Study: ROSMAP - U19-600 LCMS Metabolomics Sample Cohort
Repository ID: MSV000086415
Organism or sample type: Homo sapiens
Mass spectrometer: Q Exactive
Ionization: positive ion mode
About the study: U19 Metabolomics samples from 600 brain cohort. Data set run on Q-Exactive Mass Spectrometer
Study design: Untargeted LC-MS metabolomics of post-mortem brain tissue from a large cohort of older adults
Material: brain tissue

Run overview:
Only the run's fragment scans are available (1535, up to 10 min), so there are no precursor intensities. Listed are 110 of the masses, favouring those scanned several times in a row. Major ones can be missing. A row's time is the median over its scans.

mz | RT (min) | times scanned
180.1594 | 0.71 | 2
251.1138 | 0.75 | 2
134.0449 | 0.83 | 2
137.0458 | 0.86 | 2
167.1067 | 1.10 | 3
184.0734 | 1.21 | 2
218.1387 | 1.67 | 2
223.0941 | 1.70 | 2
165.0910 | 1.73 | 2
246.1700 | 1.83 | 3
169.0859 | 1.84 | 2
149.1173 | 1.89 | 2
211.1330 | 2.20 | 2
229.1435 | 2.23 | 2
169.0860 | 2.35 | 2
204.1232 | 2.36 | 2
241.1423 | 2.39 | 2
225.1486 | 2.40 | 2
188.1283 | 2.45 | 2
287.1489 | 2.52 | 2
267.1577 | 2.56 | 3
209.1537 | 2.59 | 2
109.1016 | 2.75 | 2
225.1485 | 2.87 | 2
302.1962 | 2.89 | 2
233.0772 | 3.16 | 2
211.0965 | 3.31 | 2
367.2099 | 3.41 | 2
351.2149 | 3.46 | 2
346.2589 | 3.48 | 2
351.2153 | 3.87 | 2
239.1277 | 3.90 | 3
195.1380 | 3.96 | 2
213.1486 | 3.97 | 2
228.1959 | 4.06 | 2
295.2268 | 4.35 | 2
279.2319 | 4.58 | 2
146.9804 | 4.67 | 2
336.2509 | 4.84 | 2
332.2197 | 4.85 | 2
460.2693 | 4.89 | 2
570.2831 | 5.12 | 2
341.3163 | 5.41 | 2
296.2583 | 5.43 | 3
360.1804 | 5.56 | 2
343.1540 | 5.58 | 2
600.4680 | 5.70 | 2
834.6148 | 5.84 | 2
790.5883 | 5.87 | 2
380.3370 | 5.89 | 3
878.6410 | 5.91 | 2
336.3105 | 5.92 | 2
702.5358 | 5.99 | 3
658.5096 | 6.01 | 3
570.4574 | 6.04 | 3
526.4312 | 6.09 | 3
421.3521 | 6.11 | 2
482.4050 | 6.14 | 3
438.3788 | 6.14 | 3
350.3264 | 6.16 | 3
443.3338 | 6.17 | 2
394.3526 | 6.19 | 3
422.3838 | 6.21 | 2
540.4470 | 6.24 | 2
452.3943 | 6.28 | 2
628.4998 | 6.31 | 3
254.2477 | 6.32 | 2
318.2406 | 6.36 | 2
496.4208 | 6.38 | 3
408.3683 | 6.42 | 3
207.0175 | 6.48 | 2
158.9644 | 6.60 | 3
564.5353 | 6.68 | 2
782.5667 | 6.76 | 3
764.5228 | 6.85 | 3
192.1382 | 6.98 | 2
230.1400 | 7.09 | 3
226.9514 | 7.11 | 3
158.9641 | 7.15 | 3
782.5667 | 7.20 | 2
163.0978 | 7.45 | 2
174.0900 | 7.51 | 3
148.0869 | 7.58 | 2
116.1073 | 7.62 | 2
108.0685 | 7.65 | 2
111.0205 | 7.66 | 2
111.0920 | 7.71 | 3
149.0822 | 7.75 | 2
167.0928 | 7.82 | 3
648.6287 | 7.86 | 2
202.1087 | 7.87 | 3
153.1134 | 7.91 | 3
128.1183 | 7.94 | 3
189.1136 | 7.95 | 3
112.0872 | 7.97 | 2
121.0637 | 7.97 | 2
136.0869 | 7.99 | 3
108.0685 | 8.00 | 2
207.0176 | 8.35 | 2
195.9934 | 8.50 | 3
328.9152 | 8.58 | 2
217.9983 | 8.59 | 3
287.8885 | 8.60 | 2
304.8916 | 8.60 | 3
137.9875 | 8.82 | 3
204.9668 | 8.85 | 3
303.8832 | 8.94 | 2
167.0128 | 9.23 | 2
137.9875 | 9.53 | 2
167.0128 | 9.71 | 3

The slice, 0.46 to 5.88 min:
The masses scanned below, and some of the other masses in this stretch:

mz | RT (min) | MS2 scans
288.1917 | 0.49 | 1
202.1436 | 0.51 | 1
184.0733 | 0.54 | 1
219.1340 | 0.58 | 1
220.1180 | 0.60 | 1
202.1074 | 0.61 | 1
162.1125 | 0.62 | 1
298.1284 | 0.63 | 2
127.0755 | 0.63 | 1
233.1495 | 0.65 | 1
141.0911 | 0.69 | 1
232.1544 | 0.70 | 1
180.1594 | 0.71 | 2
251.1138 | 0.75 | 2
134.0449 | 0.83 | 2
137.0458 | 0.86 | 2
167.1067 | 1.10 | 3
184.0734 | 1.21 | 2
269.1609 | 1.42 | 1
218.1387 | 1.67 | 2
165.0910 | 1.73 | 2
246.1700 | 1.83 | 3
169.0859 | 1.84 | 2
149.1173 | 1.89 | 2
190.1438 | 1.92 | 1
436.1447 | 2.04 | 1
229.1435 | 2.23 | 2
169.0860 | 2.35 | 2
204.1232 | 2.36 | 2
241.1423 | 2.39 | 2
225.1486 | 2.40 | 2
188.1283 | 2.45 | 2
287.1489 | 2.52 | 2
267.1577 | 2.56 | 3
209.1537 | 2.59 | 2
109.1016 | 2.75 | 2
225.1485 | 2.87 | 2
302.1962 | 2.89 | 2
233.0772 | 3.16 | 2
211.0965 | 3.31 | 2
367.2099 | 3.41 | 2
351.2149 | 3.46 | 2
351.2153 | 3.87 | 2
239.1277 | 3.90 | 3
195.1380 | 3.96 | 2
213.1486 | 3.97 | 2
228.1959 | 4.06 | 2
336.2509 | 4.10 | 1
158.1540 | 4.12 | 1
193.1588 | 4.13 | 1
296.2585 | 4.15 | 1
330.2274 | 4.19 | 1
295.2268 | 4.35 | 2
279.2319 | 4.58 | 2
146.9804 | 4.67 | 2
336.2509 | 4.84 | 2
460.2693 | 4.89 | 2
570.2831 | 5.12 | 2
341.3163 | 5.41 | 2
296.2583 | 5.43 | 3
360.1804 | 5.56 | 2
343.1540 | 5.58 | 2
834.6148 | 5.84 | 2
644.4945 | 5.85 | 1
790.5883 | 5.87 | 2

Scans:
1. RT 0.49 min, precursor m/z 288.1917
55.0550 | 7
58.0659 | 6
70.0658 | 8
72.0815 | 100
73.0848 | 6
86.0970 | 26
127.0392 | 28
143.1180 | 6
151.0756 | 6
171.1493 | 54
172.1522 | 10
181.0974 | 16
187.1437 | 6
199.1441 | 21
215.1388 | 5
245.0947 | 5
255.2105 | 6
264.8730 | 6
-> C13H26N3O4+; most likely C13H25N3O4 as [M+H]+. No structure assigned. Estimated probability 0.95.
Peak formulas, by exact mass: 55.0550 C4H7+ | 58.0659 C3H8N+ | 70.0658 C4H8N+ | 72.0815 C4H10N+ | 86.0970 C5H12N+ | 127.0392 C6H7O3+ | 143.1180 C7H15N2O+ | 151.0756 C9H11O2+ | 171.1493 C9H19N2O+ | 187.1437 C9H19N2O2+ | 199.1441 C10H19N2O2+ loss of C3H7NO2 | 215.1388 C10H19N2O3+ loss of C3H7NO

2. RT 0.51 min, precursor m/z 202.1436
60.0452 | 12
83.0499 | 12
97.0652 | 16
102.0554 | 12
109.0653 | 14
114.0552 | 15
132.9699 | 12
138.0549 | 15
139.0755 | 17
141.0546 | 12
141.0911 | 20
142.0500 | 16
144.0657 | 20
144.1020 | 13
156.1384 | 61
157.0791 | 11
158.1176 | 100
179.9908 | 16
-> C10H20NO3+; most likely C10H19NO3 as [M+H]+. No structure assigned. Estimated probability 0.91.
Peak formulas, by exact mass: 60.0452 C2H6NO+ | 83.0499 C5H7O+ | 97.0652 C6H9O+ | 102.0554 C4H8NO2+ | 109.0653 C7H9O+ | 114.0552 C5H8NO2+ loss of C5H12O | 139.0755 C8H11O2+ | 141.0911 C8H13O2+ loss of C2H7NO | 144.0657 C6H10NO3+ loss of C4H10 | 144.1020 C7H14NO2+ loss of C3H6O | 156.1384 C9H18NO+ loss of CH2O2 | 158.1176 C8H16NO2+ loss of C2H4O
Possible structures for C10H19NO3 [M+H]+ (probability): CC(=O)CC(C)NC(C(=O)O)C(C)C, p=0.19 | CC(C)CC(NC(C)CC=O)C(=O)O (in silico), p=0.03 | not listed, p=0.78

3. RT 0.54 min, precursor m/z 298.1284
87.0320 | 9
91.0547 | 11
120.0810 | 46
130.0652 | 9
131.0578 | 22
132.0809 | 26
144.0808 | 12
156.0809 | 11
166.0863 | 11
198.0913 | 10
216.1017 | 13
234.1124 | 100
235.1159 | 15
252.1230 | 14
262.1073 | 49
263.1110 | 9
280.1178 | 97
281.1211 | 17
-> C14H20NO6+; most likely C14H19NO6 as [M+H]+. No structure assigned. Estimated probability 0.98. Likely class: Carboxylic acids and derivatives.
Peak formulas, by exact mass: 91.0547 C7H7+ | 120.0810 C8H10N+ | 130.0652 C9H8N+ | 132.0809 C9H10N+ | 144.0808 C10H10N+ | 156.0809 C11H10N+ | 166.0863 C9H12NO2+ | 198.0913 C13H12NO+ | 216.1017 C13H14NO2+ | 234.1124 C13H16NO3+ loss of CH2O2 + H2O | 252.1230 C13H18NO4+ loss of CH2O2 | 262.1073 C14H16NO4+ loss of 2 H2O | 280.1178 C14H18NO5+ loss of H2O
Possible structures for C14H19NO6 [M+H]+ (probability): O=C(O)C(Cc1ccccc1)NCC1(O)OCC(O)C1O, p=0.24 | O=C(O)C(Cc1ccccc1)NCC(=O)C(O)C(O)CO, p=0.19 | not listed, p=0.57

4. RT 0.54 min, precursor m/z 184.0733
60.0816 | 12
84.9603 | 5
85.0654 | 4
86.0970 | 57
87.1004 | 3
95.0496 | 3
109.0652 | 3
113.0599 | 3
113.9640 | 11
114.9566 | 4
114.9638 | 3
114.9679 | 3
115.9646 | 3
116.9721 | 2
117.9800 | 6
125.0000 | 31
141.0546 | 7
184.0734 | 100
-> Ion formula C5H15NO4P+; adduct and structure open. Estimated probability 1.00. Likely class: Organonitrogen compounds.
Peak formulas, by exact mass: 60.0816 C3H10N+ | 85.0654 C5H9O+ | 86.0970 C5H12N+ loss of H3PO4 | 125.0000 C2H6O4P+ loss of C3H9N | 184.0734 C5H15NO4P+ (precursor)

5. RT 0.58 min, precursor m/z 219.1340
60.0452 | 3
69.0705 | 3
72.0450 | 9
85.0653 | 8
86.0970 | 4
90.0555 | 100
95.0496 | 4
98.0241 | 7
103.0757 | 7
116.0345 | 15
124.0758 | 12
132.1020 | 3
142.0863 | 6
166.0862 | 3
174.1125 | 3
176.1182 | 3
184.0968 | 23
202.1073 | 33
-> C9H19N2O4+; most likely C9H18N2O4 as [M+H]+. No structure assigned. Estimated probability 0.96.
Peak formulas, by exact mass: 72.0450 C3H6NO+ | 85.0653 C5H9O+ | 86.0970 C5H12N+ | 90.0555 C3H8NO2+ | 98.0241 C4H4NO2+ | 103.0757 C5H11O2+ | 116.0345 C4H6NO3+ | 124.0758 C7H10NO+ | 142.0863 C7H12NO2+ loss of C2H7NO2 | 184.0968 C9H14NO3+ loss of H2O + NH3 | 202.1073 C9H16NO4+ loss of NH3
Possible structures for C9H18N2O4 [M+H]+ (probability): Pantothenamide, CC(C)(CO)C(O)C(=O)NCCC(N)=O, p=0.47 | CC(C)(CN)C(O)C(=O)NCCC(=O)O, p=0.04 | not listed, p=0.49

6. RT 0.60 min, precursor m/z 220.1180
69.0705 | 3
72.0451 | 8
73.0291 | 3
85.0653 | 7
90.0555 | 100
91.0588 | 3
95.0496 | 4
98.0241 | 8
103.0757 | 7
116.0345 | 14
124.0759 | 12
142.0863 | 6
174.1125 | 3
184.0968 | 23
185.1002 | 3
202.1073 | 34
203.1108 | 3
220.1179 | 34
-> [M+H]+, C9H17NO5, CC(C)(CO)C(O)C(=O)NCCC(=O)O, pantothenic acid [level 2].
Peak formulas, by exact mass: 69.0705 C5H9+ | 72.0451 C3H6NO+ | 73.0291 C3H5O2+ | 85.0653 C5H9O+ | 90.0555 C3H8NO2+ | 95.0496 C6H7O+ | 98.0241 C4H4NO2+ | 103.0757 C5H11O2+ | 116.0345 C4H6NO3+ | 124.0759 C7H10NO+ | 142.0863 C7H12NO2+ loss of C2H6O3 | 174.1125 C8H16NO3+ loss of CH2O2 | 184.0968 C9H14NO3+ loss of 2 H2O | 202.1073 C9H16NO4+ loss of H2O | 220.1179 C9H18NO5+ (precursor)

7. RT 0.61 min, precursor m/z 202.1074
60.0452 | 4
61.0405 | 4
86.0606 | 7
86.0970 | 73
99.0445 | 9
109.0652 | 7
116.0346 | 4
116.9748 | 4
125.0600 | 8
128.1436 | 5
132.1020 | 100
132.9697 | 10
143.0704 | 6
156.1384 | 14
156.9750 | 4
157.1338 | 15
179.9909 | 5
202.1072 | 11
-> Elutes with scan 5, and the two masses fit one molecule, C9H18N2O4, as [M+H]+ there and [M+H-NH3]+ here. The ion is then C9H16NO4+.
Peak formulas, by exact mass: 60.0452 C2H6NO+ | 86.0606 C4H8NO+ | 86.0970 C5H12N+ | 99.0445 C5H7O2+ | 109.0652 C7H9O+ loss of C2H7NO3 | 116.0346 C4H6NO3+ loss of C5H10O | 125.0600 C7H9O2+ loss of C2H7NO2 | 132.1020 C6H14NO2+ loss of C3H2O2 | 143.0704 C7H11O3+ loss of C2H5NO | 202.1072 C9H16NO4+ (precursor)

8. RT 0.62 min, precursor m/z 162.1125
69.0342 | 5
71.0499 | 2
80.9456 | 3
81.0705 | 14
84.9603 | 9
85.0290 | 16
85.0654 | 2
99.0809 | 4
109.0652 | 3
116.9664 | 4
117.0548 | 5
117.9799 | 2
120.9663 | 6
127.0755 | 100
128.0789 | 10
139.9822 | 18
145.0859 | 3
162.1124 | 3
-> C7H16NO3+; most likely C7H12O3 as [M+NH4]+. No structure assigned. Estimated probability 0.96.
Peak formulas, by exact mass: 69.0342 C4H5O+ | 81.0705 C6H9+ | 85.0290 C4H5O2+ | 99.0809 C6H11O+ loss of CH5NO2 | 117.0548 C5H9O3+ loss of C2H7N | 127.0755 C7H11O2+ loss of H2O + NH3 | 162.1124 C7H16NO3+ (precursor)

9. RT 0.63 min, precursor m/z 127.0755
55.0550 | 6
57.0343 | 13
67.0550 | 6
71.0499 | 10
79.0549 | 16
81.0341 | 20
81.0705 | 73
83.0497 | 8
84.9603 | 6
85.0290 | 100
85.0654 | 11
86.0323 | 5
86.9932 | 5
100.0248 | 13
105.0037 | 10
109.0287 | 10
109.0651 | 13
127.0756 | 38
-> Appears at about the same time as scan 8, and the two masses fit one molecule, C7H12O3, as [M+NH4]+ there and [M+H-H2O]+ here. So this ion is probably C7H11O2+.
Peak formulas, by exact mass: 55.0550 C4H7+ loss of C3H4O2 | 57.0343 C3H5O+ loss of C4H6O | 67.0550 C5H7+ loss of C2H4O2 | 71.0499 C4H7O+ loss of C3H4O | 79.0549 C6H7+ loss of CH4O2 | 81.0341 C5H5O+ loss of C2H6O | 81.0705 C6H9+ loss of CH2O2 | 83.0497 C5H7O+ loss of C2H4O | 85.0290 C4H5O2+ loss of C3H6 | 85.0654 C5H9O+ loss of C2H2O | 109.0651 C7H9O+ loss of H2O | 127.0756 C7H11O2+ (precursor)

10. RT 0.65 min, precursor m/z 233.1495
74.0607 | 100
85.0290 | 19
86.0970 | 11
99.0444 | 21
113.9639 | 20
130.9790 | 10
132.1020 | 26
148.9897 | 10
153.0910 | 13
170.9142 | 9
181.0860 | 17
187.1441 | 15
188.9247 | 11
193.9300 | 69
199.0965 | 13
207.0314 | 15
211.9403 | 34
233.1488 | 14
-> C10H21N2O4+; most likely C10H20N2O4 as [M+H]+. No structure assigned. Estimated probability 0.98.
Peak formulas, by exact mass: 74.0607 C3H8NO+ | 85.0290 C4H5O2+ | 86.0970 C5H12N+ | 99.0444 C5H7O2+ | 132.1020 C6H14NO2+ | 153.0910 C9H13O2+ | 187.1441 C9H19N2O2+ loss of CH2O2 | 233.1488 C10H21N2O4+ (precursor)
Possible structures for C10H20N2O4 [M+H]+ (probability): Threonylleucine, CC(C)CC(NC(=O)C(N)C(C)O)C(=O)O, p=0.18 | Thr-Ile, CCC(C)C(NC(=O)C(N)C(C)O)C(=O)O, p=0.05 | not listed, p=0.77

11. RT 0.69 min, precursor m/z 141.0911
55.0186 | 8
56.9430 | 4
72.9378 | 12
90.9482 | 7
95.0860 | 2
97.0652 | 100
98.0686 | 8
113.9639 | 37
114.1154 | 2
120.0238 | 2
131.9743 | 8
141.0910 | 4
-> Ion formula C8H13O2+; adduct and structure open. Estimated probability 1.00.
Peak formulas, by exact mass: 55.0186 C3H3O+ loss of C5H10O | 97.0652 C6H9O+ loss of C2H4O | 141.0910 C8H13O2+ (precursor)
Possible structures for C8H12O2 [M+H]+ (probability): ethenyl hex-2-enoate, C=COC(=O)C=CCCC, p=0.23 | 6-ethenoxyhex-1-en-3-one, C=COCCCC(=O)C=C, p=0.07 | CCCC=CC(=O)CC=O (in silico), p=0.05 | 5-oxooct-6-enal, CC=CC(=O)CCCC=O, p=0.04 | ethenyl 4-methylpent-2-enoate, C=COC(=O)C=CC(C)C, p=0.04 | not listed, p=0.57

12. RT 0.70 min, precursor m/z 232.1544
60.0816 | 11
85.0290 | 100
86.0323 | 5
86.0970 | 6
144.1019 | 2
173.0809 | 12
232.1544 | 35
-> CAR 4:0, C11H21NO4, [M+H]+ (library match).
Peak formulas, by exact mass: 60.0816 C3H10N+ | 85.0290 C4H5O2+ | 144.1019 C7H14NO2+ loss of C4H8O2 | 173.0809 C8H13O4+ loss of C3H9N | 232.1544 C11H22NO4+ (precursor)

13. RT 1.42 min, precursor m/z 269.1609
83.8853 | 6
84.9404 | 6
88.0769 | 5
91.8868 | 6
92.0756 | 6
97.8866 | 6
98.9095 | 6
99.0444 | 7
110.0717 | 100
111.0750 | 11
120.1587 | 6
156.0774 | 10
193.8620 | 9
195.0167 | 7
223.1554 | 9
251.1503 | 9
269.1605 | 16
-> C12H21N4O3+; most likely C12H20N4O3 as [M+H]+. No structure assigned. Estimated probability 0.96.
Peak formulas, by exact mass: 88.0769 C4H10NO+ | 99.0444 C5H7O2+ | 110.0717 C5H8N3+ | 156.0774 C6H10N3O2+ | 223.1554 C11H19N4O+ loss of CH2O2 | 251.1503 C12H19N4O2+ loss of H2O | 269.1605 C12H21N4O3+ (precursor)
Possible structures for C12H20N4O3 [M+H]+ (probability): Histidinyl-Isoleucine, CCC(C)C(NC(=O)C(N)Cc1c[nH]cn1)C(=O)O, p=0.36 | Histidinyl-Leucine, CC(C)CC(NC(=O)C(N)Cc1c[nH]cn1)C(=O)O, p=0.21 | not listed, p=0.43

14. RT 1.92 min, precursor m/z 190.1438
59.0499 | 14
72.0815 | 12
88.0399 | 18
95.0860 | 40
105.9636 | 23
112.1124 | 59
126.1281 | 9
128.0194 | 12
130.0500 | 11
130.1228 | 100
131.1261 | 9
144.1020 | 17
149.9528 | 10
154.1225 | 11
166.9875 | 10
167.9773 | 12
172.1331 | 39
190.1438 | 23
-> C9H20NO3+; most likely C9H19NO3 as [M+H]+. No structure assigned. Estimated probability 0.98. Likely class: Carboxylic acids and derivatives.
Peak formulas, by exact mass: 59.0499 C3H7O+ | 72.0815 C4H10N+ | 88.0399 C3H6NO2+ | 95.0860 C7H11+ | 112.1124 C7H14N+ loss of C2H6O3 | 126.1281 C8H16N+ loss of CH2O2 + H2O | 130.1228 C7H16NO+ loss of C2H4O2 | 144.1020 C7H14NO2+ loss of C2H6O | 154.1225 C9H16NO+ loss of 2 H2O | 172.1331 C9H18NO2+ loss of H2O | 190.1438 C9H20NO3+ (precursor)
Possible structures for C9H19NO3 [M+H]+ (probability): CCCCCC(O)C(N)CC(=O)O (in silico), p=0.13 | CCCCC(O)CC(N)CC(=O)O (in silico), p=0.04 | not listed, p=0.83

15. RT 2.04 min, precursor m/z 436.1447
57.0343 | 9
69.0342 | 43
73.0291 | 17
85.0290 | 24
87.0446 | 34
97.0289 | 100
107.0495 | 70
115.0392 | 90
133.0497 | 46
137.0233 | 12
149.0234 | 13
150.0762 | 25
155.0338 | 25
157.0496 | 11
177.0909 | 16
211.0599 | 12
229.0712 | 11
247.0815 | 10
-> Ion formula C17H26NO12+; adduct and structure open. Estimated probability 0.99.
Peak formulas, by exact mass: 57.0343 C3H5O+ | 69.0342 C4H5O+ | 73.0291 C3H5O2+ | 85.0290 C4H5O2+ | 87.0446 C4H7O2+ | 97.0289 C5H5O2+ | 107.0495 C7H7O+ | 115.0392 C5H7O3+ | 133.0497 C5H9O4+ | 137.0233 C7H5O3+ | 149.0234 C8H5O3+ | 150.0762 C5H12NO4+ | 155.0338 C7H7O4+ | 157.0496 C7H9O4+ | 177.0909 C11H13O2+ | 211.0599 C10H11O5+ | 229.0712 C10H13O6+ | 247.0815 C10H15O7+

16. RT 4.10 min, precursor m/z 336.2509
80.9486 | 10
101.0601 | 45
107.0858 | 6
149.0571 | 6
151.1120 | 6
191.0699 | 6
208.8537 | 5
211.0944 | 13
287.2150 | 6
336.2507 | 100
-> Ion formula C18H35NNaO3+; adduct and structure open. Another ion of the same compound would help confirm this. Estimated probability 0.98.
Peak formulas, by exact mass: 101.0601 C5H9O2+ | 107.0858 C8H11+ | 149.0571 C7H10NaO2+ | 151.1120 C10H15O+ | 336.2507 C18H35NNaO3+ (precursor)

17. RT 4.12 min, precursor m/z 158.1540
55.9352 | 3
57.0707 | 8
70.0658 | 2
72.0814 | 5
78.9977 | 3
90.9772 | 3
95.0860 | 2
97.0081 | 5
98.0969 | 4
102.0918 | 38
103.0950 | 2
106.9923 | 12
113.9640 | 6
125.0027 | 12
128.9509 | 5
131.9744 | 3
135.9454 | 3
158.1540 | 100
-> Ion formula C9H20NO+; adduct and structure open. Estimated probability 1.00.
Peak formulas, by exact mass: 57.0707 C4H9+ | 70.0658 C4H8N+ loss of C5H12O | 72.0814 C4H10N+ loss of C5H10O | 95.0860 C7H11+ | 98.0969 C6H12N+ loss of C3H8O | 102.0918 C5H12NO+ loss of C4H8 | 158.1540 C9H20NO+ (precursor)

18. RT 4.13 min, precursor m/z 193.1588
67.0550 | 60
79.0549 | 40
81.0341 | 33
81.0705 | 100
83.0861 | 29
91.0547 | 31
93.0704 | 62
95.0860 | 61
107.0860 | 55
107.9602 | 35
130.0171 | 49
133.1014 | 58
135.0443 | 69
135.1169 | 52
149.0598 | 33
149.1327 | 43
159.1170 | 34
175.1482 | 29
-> Ion formula C13H21O+; adduct and structure open. Possibly formed in the source. Estimated probability 1.00.
Peak formulas, by exact mass: 67.0550 C5H7+ | 79.0549 C6H7+ | 81.0341 C5H5O+ | 81.0705 C6H9+ | 83.0861 C6H11+ | 91.0547 C7H7+ | 93.0704 C7H9+ | 95.0860 C7H11+ loss of C6H10O | 107.0860 C8H11+ loss of C5H10O | 133.1014 C10H13+ loss of C3H8O | 135.1169 C10H15+ loss of C3H6O | 149.1327 C11H17+ loss of C2H4O | 159.1170 C12H15+ | 175.1482 C13H19+ loss of H2O

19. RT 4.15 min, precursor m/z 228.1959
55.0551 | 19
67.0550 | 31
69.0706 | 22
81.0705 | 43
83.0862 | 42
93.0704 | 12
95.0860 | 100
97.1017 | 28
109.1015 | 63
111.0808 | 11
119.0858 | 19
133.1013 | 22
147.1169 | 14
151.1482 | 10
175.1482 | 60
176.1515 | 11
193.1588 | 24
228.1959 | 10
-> Ion formula C13H26NO2+; adduct and structure open. Estimated probability 1.00. Likely class: Fatty Acyls.
Peak formulas, by exact mass: 55.0551 C4H7+ | 67.0550 C5H7+ | 69.0706 C5H9+ | 81.0705 C6H9+ | 83.0862 C6H11+ | 93.0704 C7H9+ | 95.0860 C7H11+ | 97.1017 C7H13+ | 109.1015 C8H13+ | 111.0808 C7H11O+ | 119.0858 C9H11+ | 133.1013 C10H13+ | 147.1169 C11H15+ | 151.1482 C11H19+ loss of C2H7NO2 | 175.1482 C13H19+ loss of 2 H2O + NH3 | 193.1588 C13H21O+ loss of H2O + NH3 | 228.1959 C13H26NO2+ (precursor)

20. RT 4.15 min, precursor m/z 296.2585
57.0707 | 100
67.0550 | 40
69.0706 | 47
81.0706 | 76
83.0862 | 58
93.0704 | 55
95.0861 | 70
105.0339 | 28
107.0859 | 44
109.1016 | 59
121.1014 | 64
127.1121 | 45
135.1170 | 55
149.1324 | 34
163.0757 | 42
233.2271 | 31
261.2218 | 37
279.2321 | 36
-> Ion formula C18H34NO2+; adduct and structure open. Estimated probability 1.00.
Peak formulas, by exact mass: 57.0707 C4H9+ | 67.0550 C5H7+ | 69.0706 C5H9+ | 81.0706 C6H9+ | 83.0862 C6H11+ | 93.0704 C7H9+ | 95.0861 C7H11+ | 105.0339 C7H5O+ | 107.0859 C8H11+ | 109.1016 C8H13+ | 121.1014 C9H13+ | 127.1121 C8H15O+ | 135.1170 C10H15+ | 149.1324 C11H17+ | 233.2271 C17H29+ loss of CH5NO2 | 261.2218 C18H29O+ loss of H2O + NH3 | 279.2321 C18H31O2+ loss of NH3

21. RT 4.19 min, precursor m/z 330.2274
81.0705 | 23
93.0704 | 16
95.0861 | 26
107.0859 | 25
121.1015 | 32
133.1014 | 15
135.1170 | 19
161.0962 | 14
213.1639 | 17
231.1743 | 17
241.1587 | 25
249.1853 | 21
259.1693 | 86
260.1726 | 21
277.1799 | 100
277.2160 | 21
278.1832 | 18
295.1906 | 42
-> C17H32NO5+; most likely C17H28O5 as [M+NH4]+. No structure assigned. Estimated probability 0.88.
Peak formulas, by exact mass: 81.0705 C6H9+ | 93.0704 C7H9+ | 95.0861 C7H11+ | 107.0859 C8H11+ | 121.1015 C9H13+ | 133.1014 C10H13+ | 135.1170 C10H15+ | 161.0962 C11H13O+ | 213.1639 C16H21+ | 231.1743 C16H23O+ | 241.1587 C17H21O+ | 249.1853 C16H25O2+ | 259.1693 C17H23O2+ | 277.1799 C17H25O3+ loss of 2 H2O + NH3 | 295.1906 C17H27O4+ loss of H2O + NH3

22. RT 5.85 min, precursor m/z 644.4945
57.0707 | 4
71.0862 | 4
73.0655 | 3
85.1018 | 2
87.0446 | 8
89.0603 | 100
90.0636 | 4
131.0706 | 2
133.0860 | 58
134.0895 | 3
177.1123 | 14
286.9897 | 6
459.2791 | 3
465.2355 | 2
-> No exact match. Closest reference: Polidocanol, CCCCCCCCCCCCOCCOCCOCCOCCOCCOCCOCCOCCOCCO ([M+NH4]+ 600.4681), shifted by +44.0262 (+C2H4O). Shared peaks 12, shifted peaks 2. So [M+NH4]+ of C32H66O11. The link is tentative.
Peak formulas, by exact mass: 57.0707 C4H9+ | 71.0862 C5H11+ | 73.0655 C4H9O+ | 85.1018 C6H13+ | 87.0446 C4H7O2+ | 89.0603 C4H9O2+ | 131.0706 C6H11O3+ | 133.0860 C6H13O3+ | 177.1123 C8H17O4+

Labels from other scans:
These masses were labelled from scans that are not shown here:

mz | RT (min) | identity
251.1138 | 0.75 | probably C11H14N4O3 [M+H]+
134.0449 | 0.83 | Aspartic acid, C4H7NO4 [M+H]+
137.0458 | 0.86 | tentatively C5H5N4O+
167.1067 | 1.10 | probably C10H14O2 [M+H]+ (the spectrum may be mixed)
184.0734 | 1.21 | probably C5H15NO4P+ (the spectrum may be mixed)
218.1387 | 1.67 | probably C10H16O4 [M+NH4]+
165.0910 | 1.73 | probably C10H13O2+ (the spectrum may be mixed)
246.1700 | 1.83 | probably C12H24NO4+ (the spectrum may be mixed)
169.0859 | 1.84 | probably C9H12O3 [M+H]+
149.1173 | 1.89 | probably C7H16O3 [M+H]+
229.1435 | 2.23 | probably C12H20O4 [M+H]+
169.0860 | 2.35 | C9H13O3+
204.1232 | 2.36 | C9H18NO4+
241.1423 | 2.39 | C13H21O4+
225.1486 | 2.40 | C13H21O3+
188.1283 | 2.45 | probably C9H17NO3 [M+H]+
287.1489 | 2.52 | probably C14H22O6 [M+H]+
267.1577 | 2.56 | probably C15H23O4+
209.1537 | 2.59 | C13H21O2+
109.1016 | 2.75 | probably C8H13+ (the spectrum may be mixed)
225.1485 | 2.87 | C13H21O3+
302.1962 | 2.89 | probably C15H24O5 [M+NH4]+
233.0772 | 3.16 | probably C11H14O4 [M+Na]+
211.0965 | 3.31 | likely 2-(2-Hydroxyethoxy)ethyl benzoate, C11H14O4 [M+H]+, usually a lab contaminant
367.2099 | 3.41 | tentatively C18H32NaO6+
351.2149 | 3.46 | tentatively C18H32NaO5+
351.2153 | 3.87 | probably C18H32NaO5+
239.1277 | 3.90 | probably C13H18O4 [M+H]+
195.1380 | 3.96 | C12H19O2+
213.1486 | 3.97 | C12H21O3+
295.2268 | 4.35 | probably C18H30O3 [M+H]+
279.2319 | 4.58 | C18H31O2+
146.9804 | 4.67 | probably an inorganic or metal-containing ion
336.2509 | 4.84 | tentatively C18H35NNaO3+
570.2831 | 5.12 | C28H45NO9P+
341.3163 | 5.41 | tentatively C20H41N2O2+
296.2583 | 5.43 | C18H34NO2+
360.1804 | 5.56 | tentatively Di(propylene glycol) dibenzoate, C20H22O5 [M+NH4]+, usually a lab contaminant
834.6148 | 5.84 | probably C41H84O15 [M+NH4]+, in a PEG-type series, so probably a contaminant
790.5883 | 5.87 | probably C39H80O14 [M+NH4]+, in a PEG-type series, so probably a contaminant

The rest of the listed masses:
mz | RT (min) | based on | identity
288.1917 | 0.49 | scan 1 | probably C13H25N3O4 [M+H]+
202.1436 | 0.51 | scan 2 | probably C10H19NO3 [M+H]+
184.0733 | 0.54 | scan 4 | C5H15NO4P+
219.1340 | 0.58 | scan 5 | probably C9H18N2O4 [M+H]+
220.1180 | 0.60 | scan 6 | putatively pantothenic acid, C9H17NO5 [M+H]+
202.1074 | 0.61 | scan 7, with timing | probably [M+H-NH3]+ of the molecule that gives 219.1340 (C9H18N2O4)
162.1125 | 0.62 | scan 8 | probably C7H12O3 [M+NH4]+
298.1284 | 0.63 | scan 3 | probably C14H19NO6 [M+H]+
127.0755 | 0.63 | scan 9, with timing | probably [M+H-H2O]+ of the molecule that gives 162.1125 (C7H12O3)
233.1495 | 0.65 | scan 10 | probably C10H20N2O4 [M+H]+
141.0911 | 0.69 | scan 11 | C8H13O2+
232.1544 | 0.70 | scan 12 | putatively CAR 4:0, C11H21NO4 [M+H]+
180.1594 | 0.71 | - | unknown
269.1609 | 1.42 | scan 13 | probably C12H20N4O3 [M+H]+
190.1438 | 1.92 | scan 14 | probably C9H19NO3 [M+H]+
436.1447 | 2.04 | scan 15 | C17H26NO12+
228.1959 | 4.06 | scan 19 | C13H26NO2+
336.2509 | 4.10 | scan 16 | probably C18H35NNaO3+
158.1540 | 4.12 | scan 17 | C9H20NO+
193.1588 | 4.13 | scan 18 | C13H21O+
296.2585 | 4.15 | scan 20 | C18H34NO2+
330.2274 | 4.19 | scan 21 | probably C17H28O5 [M+NH4]+
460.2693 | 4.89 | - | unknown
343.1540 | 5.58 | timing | probably [M+H]+ of the molecule that gives 360.1804 (tentatively Di(propylene glycol) dibenzoate), usually a lab contaminant
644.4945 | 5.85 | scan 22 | probably C32H66O11 [M+NH4]+, in a PEG-type series, so probably a contaminant

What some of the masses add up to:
- At 0.58 min, 2 masses probably come from one molecule, C9H18N2O4: 219.1340 [M+H]+ and 202.1074 [M+H-NH3]+.
- At 0.62 min, 2 masses probably come from one molecule, C7H12O3: 162.1125 [M+NH4]+ and 127.0755 [M+H-H2O]+.
- At 5.56 min, 2 masses probably come from one molecule, tentatively Di(propylene glycol) dibenzoate (C20H22O5), usually a lab contaminant: 360.1804 [M+NH4]+ and 343.1540 [M+H]+.